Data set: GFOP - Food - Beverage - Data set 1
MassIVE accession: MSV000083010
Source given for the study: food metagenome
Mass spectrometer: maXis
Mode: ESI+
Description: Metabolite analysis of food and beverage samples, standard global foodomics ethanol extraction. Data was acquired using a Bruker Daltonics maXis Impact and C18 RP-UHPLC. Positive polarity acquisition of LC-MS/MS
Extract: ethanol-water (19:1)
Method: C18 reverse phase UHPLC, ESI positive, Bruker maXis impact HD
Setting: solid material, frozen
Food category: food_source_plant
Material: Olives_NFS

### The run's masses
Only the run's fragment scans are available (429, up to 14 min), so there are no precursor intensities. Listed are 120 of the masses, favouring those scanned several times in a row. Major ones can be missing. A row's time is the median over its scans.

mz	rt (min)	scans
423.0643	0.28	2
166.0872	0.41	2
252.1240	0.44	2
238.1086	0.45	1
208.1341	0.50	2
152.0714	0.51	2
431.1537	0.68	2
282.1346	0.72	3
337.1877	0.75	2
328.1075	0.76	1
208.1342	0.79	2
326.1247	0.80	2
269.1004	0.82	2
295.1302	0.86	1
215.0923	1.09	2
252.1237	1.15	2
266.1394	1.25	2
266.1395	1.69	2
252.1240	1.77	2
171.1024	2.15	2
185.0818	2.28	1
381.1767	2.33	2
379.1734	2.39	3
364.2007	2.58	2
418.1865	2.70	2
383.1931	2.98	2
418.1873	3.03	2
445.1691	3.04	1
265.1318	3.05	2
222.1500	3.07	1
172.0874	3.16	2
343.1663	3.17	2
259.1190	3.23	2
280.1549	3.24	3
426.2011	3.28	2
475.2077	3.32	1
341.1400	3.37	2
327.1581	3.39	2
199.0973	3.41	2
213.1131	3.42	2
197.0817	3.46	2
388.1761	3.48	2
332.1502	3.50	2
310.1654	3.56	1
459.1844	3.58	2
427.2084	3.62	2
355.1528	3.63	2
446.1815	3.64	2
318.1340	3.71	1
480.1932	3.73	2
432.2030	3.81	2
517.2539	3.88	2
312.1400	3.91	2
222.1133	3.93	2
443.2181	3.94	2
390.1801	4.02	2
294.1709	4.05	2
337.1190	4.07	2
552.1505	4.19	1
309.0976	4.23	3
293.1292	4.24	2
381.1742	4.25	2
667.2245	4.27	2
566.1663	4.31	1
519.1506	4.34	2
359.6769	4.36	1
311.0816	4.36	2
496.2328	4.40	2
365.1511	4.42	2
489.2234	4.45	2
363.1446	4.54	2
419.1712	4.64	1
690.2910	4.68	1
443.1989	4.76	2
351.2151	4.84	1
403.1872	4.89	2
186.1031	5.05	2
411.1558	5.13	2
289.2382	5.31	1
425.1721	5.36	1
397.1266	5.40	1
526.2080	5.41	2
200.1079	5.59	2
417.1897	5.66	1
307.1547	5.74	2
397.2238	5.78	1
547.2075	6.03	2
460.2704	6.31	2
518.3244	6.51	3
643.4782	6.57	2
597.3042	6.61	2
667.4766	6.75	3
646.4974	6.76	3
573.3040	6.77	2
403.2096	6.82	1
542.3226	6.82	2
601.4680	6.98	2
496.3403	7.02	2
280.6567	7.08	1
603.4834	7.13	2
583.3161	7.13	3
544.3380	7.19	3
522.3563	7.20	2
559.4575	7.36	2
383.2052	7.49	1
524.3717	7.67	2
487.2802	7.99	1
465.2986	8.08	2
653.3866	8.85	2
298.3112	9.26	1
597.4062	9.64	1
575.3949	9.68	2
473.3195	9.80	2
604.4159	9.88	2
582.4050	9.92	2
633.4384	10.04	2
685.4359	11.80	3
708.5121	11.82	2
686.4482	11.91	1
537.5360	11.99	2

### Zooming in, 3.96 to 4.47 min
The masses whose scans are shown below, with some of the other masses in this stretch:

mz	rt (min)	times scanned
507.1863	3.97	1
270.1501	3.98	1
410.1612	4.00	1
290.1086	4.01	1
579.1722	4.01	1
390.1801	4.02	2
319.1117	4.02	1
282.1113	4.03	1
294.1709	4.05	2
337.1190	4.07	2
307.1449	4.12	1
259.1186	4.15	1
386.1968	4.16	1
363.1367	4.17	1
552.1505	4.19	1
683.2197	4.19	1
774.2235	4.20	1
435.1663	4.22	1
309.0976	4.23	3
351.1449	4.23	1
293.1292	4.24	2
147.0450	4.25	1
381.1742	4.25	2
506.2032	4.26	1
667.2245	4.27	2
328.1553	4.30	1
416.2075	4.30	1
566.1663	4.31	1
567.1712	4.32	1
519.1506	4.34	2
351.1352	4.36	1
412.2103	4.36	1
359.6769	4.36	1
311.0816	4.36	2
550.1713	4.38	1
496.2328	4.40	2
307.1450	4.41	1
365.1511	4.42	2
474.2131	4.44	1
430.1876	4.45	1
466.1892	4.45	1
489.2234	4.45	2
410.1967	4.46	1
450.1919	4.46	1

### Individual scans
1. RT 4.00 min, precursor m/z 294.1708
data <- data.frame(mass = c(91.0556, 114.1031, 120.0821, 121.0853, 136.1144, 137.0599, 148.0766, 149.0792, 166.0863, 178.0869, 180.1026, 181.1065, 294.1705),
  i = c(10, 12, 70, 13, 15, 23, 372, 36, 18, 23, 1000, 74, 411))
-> Best ion formula, uncertain: C16H24NO4+. (p = 0.54).
Annotated peaks:
120.0821 C8H10N+
148.0766 C9H10NO+
180.1026 C10H14NO2+
294.1705 C16H24NO4+ precursor

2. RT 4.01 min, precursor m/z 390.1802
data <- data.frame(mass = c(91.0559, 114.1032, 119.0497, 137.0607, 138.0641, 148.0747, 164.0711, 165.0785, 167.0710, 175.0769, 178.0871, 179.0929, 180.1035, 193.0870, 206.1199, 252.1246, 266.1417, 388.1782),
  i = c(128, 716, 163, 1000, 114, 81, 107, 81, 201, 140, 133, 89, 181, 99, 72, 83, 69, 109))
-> Low-mass fragments fit 114.1032 C5H12N3+.

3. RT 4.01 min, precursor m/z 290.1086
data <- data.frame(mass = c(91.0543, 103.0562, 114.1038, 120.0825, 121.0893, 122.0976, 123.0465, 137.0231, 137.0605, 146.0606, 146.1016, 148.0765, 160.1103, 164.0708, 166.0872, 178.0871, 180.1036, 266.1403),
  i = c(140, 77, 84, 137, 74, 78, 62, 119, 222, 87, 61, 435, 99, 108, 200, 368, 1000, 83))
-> Low-mass fragments fit 122.0976 C8H12N+.

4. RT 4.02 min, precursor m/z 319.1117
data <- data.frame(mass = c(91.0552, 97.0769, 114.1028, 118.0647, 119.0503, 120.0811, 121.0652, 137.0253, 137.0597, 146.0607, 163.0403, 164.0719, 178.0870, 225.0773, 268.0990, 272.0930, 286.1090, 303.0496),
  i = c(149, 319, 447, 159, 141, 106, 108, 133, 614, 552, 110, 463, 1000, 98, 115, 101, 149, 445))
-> Best ion formula, uncertain: C16H19N2O3S+. (p = 0.59).
Annotated peaks:
91.0552 C7H7+
97.0769 C5H9N2+
119.0503 C8H7O+
120.0811 C8H10N+
121.0652 C8H9O+
146.0607 C9H8NO+
163.0403 C9H7O3+
164.0719 C9H10NO2+
178.0870 C10H12NO2+
268.0990 C16H14NO3+

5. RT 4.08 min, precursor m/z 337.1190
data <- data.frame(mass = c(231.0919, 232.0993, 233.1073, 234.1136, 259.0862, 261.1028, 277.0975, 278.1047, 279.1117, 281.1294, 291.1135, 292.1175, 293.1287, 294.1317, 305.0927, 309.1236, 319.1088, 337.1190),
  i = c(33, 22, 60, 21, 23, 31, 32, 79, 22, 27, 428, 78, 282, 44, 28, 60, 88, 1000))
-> C19H17N2O4+; most likely C19H16N2O4 as [M+H]+. No structure assigned. (p = 0.96).
Annotated peaks:
231.0919 C16H11N2+
232.0993 C13H14NO3+
261.1028 C17H13N2O+
277.0975 C17H13N2O2+
281.1294 C17H17N2O2+
291.1135 C18H15N2O2+
293.1287 C18H17N2O2+
305.0927 C18H13N2O3+
309.1236 C18H17N2O3+
319.1088 C19H15N2O3+
337.1190 C19H17N2O4+ precursor

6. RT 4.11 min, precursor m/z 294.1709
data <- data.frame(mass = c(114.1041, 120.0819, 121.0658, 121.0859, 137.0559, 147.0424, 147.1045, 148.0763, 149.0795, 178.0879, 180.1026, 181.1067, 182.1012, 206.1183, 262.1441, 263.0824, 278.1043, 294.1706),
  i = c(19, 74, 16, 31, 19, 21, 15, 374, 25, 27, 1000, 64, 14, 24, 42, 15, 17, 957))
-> Best ion formula, uncertain: C16H24NO4+. (p = 0.54).
Annotated peaks:
120.0819 C8H10N+
148.0763 C9H10NO+
180.1026 C10H14NO2+
262.1441 C15H20NO3+
294.1706 C16H24NO4+ precursor

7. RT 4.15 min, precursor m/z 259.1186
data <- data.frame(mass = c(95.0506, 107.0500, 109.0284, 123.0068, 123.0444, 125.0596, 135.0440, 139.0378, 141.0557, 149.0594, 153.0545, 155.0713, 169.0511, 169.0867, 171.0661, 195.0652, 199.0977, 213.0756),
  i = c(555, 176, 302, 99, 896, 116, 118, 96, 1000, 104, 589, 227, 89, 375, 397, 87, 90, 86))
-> The ion is C12H19O6+. (p = 0.95).
Annotated peaks:
95.0506 C6H7O+
107.0500 C7H7O+
109.0284 C6H5O2+
123.0444 C7H7O2+
125.0596 C7H9O2+
135.0440 C8H7O2+
141.0557 C7H9O3+
155.0713 C8H11O3+
169.0511 C8H9O4+
169.0867 C9H13O3+
171.0661 C8H11O4+
199.0977 C10H15O4+

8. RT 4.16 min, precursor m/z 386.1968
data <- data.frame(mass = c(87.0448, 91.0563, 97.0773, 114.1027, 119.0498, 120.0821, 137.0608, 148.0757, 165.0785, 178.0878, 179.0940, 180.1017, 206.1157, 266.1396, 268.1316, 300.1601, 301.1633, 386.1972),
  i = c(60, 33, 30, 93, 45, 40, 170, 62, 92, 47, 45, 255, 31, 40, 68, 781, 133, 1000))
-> Best ion formula, uncertain: C22H28NO5+. (p = 0.59).
Annotated peaks:
87.0448 C4H7O2+
119.0498 C8H7O+
120.0821 C8H10N+
148.0757 C9H10NO+
165.0785 C9H11NO2+•
178.0878 C10H12NO2+
266.1396 C14H20NO4+
300.1601 C18H22NO3+
386.1972 C22H28NO5+ precursor

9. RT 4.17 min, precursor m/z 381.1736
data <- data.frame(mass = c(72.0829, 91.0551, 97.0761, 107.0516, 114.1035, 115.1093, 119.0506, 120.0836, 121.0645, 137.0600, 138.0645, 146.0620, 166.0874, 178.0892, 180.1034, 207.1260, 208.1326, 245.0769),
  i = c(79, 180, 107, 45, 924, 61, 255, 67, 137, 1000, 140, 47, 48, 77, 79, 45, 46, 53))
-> Low-mass fragments fit 97.0761 C5H9N2+, 91.0551 C7H7+.

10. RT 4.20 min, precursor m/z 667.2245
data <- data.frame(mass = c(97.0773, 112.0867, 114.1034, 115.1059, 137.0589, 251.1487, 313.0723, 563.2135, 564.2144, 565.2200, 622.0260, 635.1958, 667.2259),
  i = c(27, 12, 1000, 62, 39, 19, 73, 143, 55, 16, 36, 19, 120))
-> The ion is C31H39O16+. Another ion of the same compound would help confirm this.

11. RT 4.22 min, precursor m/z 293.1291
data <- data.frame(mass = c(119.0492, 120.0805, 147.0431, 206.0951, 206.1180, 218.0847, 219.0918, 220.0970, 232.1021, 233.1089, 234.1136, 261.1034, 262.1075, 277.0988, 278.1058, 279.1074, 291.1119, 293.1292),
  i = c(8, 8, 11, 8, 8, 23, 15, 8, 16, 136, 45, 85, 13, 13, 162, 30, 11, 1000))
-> Level 3: related to the [M+H]+ ion of 9-Methoxyellipticine, COc1ccc2[nH]c3c(C)c4ccncc4c(C)c3c2c1, with +O (+15.9949 Da). 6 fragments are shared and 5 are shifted. Formula C18H16N2O2, [M+H]+. Treat the relationship as a lead only.
Annotated peaks:
218.0847 C15H10N2+•
219.0918 C15H11N2+
233.1089 C16H13N2+
261.1034 C17H13N2O+
277.0988 C17H13N2O2+
278.1058 C17H14N2O2+•
293.1292 C18H17N2O2+ precursor

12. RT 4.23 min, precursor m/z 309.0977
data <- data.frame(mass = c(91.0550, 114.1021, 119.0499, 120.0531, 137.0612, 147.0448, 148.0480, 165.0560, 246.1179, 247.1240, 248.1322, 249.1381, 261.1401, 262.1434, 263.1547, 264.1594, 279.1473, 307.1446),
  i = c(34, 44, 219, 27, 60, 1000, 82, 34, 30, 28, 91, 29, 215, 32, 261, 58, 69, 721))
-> C15H17O7+; most likely C15H16O7 as [M+H]+. No structure assigned. (p = 0.82). Class: Cinnamic acids and derivatives.
Annotated peaks:
119.0499 C8H7O+
147.0448 C9H7O2+

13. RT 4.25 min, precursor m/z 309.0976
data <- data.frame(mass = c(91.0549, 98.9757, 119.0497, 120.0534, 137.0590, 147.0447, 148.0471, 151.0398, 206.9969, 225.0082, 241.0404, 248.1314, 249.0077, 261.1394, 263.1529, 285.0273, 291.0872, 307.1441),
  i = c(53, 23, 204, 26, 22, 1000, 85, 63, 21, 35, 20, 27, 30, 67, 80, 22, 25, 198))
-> C15H17O7+; most likely C15H16O7 as [M+H]+. No structure assigned. A better scan would help confirm this. (p = 0.76).
Annotated peaks:
91.0549 C7H7+
119.0497 C8H7O+
147.0447 C9H7O2+
151.0398 C8H7O3+

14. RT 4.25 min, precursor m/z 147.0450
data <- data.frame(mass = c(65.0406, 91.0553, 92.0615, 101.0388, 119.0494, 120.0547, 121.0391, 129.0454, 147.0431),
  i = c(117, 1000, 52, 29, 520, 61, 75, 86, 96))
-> The ion is C9H7O2+. (p = 1.00).
Annotated peaks:
91.0553 C7H7+
119.0494 C8H7O+

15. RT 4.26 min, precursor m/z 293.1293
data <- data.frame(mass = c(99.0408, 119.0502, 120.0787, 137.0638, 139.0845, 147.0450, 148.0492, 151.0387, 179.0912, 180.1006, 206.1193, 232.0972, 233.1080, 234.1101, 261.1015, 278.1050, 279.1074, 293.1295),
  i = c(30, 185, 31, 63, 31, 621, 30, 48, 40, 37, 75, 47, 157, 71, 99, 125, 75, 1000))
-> C18H17N2O2+; most likely C18H16N2O2 as [M+H]+. No structure assigned. (p = 0.89).
Annotated peaks:
119.0502 C8H7O+
147.0450 C9H7O2+
233.1080 C16H13N2+
293.1295 C18H17N2O2+ precursor

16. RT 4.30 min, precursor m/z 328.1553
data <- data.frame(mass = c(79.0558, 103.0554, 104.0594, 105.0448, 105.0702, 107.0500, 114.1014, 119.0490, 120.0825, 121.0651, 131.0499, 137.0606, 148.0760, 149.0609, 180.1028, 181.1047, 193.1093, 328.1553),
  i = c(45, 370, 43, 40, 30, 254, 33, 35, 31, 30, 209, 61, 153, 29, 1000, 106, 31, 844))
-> The ion is C19H22NO4+. (p = 1.00).
Annotated peaks:
103.0554 C8H7+
107.0500 C7H7O+
131.0499 C9H7O+
148.0760 C9H10NO+
180.1028 C10H14NO2+
328.1553 C19H22NO4+ precursor

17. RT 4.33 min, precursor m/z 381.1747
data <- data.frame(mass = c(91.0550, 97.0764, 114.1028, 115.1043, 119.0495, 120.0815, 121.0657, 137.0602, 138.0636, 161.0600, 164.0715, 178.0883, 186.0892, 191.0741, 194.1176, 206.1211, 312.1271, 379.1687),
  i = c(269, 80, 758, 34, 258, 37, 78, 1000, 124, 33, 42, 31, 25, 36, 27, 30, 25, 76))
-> Low-mass fragments fit 121.0657 C8H9O+, 114.1028 C5H12N3+, 97.0764 C5H9N2+, 91.0550 C7H7+.

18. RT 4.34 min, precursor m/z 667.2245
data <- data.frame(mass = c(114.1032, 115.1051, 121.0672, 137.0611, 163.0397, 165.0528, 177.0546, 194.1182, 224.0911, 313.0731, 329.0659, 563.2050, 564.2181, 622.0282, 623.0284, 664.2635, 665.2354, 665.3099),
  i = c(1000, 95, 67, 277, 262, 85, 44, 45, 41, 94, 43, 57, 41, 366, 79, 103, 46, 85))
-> Low-mass fragments fit 114.1032 C5H12N3+.

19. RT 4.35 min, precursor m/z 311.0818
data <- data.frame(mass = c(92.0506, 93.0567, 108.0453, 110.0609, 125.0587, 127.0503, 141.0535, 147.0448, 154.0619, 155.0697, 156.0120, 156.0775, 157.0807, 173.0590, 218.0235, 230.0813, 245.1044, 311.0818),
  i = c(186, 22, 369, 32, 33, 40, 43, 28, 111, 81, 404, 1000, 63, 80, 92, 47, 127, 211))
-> [M+H]+ of C12H14N4O4S, probably Sulfadimethoxine, COc1cc(NS(=O)(=O)c2ccc(N)cc2)nc(OC)n1. (p = 0.79). Class: Benzene and substituted derivatives.
Annotated peaks:
92.0506 C6H6N+ from *c1ccc(N)cc1
108.0453 C6H6NO+
154.0619 C6H8N3O2+ from *Nc1cc(OC)nc(OC)n1
156.0120 C6H6NO2S+ from *S(=O)(=O)c1ccc(N)cc1
156.0775 C6H10N3O2+ from *Nc1cc(OC)nc(OC)n1
218.0235 C6H8N3O4S+ from *S(=O)(=O)Nc1cc(OC)nc(OC)n1
245.1044 C12H13N4O2+
311.0818 C12H15N4O4S+ precursor
Structure candidates for C12H14N4O4S [M+H]+, most likely first:
Sulfadimethoxine, COc1cc(NS(=O)(=O)c2ccc(N)cc2)nc(OC)n1 (79%)
sulphamoprine, COc1cc(OC)nc(NS(=O)(=O)c2ccc(N)cc2)n1 (9%)
Sulfadoxine, COc1ncnc(NS(=O)(=O)c2ccc(N)cc2)c1OC (5%)
other (7%)

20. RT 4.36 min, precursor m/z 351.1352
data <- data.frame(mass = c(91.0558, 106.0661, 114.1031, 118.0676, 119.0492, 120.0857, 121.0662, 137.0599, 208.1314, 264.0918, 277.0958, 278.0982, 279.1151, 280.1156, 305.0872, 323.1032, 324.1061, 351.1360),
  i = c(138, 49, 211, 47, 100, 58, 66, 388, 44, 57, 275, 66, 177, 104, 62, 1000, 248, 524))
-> C20H19N2O4+; most likely C20H18N2O4 as [M+H]+. No structure assigned. (p = 0.92).
Annotated peaks:
106.0661 C7H8N+
119.0492 C8H7O+
121.0662 C8H9O+
279.1151 C17H15N2O2+
323.1032 C18H15N2O4+
351.1360 C20H19N2O4+ precursor

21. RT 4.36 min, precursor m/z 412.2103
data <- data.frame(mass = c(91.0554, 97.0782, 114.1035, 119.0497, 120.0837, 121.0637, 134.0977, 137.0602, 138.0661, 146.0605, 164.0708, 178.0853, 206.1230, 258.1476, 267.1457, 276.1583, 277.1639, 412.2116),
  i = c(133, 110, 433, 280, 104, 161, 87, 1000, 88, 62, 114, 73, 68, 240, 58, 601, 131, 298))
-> Low-mass fragments fit 134.0977 C9H12N+, 91.0554 C7H7+.

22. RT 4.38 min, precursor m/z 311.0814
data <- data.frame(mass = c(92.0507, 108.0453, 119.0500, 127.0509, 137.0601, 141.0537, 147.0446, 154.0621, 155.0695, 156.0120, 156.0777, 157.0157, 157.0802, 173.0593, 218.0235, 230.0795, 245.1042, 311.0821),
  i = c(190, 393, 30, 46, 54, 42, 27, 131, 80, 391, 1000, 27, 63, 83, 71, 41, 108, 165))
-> [M+H]+ of C12H14N4O4S, probably Sulfadimethoxine, COc1cc(NS(=O)(=O)c2ccc(N)cc2)nc(OC)n1. (p = 0.79).
Annotated peaks:
92.0507 C6H6N+ from *c1ccc(N)cc1
108.0453 C6H6NO+
127.0509 C5H7N2O2+
154.0621 C6H8N3O2+ from *Nc1cc(OC)nc(OC)n1
156.0120 C6H6NO2S+ from *S(=O)(=O)c1ccc(N)cc1
156.0777 C6H10N3O2+ from *Nc1cc(OC)nc(OC)n1
218.0235 C6H8N3O4S+ from *S(=O)(=O)Nc1cc(OC)nc(OC)n1
245.1042 C12H13N4O2+
311.0821 C12H15N4O4S+ precursor
Structure candidates for C12H14N4O4S [M+H]+, most likely first:
Sulfadimethoxine, COc1cc(NS(=O)(=O)c2ccc(N)cc2)nc(OC)n1 (79%)
sulphamoprine, COc1cc(OC)nc(NS(=O)(=O)c2ccc(N)cc2)n1 (9%)
Sulfadoxine, COc1ncnc(NS(=O)(=O)c2ccc(N)cc2)c1OC (5%)
other (7%)

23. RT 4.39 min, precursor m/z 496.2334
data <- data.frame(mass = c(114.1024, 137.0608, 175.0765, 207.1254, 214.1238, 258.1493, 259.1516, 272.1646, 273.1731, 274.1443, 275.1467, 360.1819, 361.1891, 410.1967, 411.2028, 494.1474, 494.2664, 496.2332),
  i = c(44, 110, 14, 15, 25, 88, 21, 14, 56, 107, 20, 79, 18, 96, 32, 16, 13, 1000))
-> Low-mass fragments fit 114.1024 C5H12N3+.

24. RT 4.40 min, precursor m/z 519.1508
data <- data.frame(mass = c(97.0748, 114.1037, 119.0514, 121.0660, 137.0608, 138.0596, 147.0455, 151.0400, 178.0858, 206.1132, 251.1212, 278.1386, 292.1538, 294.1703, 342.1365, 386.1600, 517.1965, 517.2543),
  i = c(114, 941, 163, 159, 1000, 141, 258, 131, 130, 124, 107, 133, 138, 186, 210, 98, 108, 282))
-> Low-mass fragments fit 121.0660 C8H9O+.

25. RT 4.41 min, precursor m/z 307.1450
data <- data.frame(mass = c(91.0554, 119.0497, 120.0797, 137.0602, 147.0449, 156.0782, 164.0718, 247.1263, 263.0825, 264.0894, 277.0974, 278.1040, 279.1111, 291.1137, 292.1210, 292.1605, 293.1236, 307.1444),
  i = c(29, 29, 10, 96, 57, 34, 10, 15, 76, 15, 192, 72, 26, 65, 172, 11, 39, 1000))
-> C19H19N2O2+; most likely C19H18N2O2 as [M+H]+. No structure assigned. (p = 0.83).
Annotated peaks:
91.0554 C7H7+
119.0497 C8H7O+
147.0449 C9H7O2+
164.0718 C9H10NO2+
263.0825 C16H11N2O2+
277.0974 C17H13N2O2+
291.1137 C18H15N2O2+
292.1210 C18H16N2O2+•
307.1444 C19H19N2O2+ precursor

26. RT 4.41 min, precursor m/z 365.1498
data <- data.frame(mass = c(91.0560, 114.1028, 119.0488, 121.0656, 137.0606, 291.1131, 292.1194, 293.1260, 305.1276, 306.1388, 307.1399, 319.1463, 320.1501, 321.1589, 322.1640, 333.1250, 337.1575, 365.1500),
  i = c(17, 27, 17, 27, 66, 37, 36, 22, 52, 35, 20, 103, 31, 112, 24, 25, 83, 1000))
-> Best ion formula, uncertain: C21H21N2O4+. (p = 0.83).
Annotated peaks:
121.0656 C8H9O+
291.1131 C18H15N2O2+
306.1388 C19H18N2O2+•
319.1463 C20H19N2O2+
333.1250 C20H17N2O3+
337.1575 C20H21N2O3+
365.1500 C21H21N2O4+ precursor

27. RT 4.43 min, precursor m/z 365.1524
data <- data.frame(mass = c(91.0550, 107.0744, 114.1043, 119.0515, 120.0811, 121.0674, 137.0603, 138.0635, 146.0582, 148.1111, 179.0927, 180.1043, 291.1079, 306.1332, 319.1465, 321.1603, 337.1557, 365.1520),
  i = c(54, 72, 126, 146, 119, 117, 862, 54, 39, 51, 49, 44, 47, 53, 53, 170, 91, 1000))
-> Best ion formula, uncertain: C21H21N2O4+. A better scan would help confirm this. (p = 0.80).
Annotated peaks:
91.0550 C7H7+
120.0811 C8H10N+
319.1465 C20H19N2O2+
321.1603 C20H21N2O2+
337.1557 C20H21N2O3+
365.1520 C21H21N2O4+ precursor

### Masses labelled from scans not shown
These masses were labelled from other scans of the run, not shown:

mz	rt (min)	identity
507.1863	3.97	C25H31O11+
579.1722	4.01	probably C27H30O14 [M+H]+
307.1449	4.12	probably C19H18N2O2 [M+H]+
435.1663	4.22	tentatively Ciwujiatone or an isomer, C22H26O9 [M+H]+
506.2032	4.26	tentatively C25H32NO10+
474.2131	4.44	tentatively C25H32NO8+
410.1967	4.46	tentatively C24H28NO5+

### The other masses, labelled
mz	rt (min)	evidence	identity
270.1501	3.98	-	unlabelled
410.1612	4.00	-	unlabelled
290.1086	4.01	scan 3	unlabelled
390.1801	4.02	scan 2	unlabelled
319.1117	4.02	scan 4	tentatively C16H19N2O3S+
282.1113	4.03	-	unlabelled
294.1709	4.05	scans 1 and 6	tentatively C16H24NO4+
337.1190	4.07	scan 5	probably C19H16N2O4 [M+H]+
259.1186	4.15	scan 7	C12H19O6+
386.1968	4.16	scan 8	tentatively C22H28NO5+
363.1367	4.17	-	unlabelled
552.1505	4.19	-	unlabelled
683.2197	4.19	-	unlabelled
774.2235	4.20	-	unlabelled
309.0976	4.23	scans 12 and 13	probably C15H16O7 [M+H]+
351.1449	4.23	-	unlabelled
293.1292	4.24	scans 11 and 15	probably C18H16N2O2 [M+H]+
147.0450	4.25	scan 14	C9H7O2+
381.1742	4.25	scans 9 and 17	unlabelled
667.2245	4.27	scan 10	probably C31H39O16+
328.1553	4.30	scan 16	C19H22NO4+
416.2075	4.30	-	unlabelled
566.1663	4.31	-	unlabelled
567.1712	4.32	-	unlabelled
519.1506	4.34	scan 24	unlabelled
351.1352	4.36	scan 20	probably C20H18N2O4 [M+H]+
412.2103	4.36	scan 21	unlabelled
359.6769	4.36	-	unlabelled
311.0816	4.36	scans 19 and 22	likely Sulfadimethoxine, C12H14N4O4S [M+H]+, often an added standard
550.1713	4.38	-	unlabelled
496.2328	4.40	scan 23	unlabelled
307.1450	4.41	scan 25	probably C19H18N2O2 [M+H]+
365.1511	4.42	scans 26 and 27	tentatively C21H21N2O4+
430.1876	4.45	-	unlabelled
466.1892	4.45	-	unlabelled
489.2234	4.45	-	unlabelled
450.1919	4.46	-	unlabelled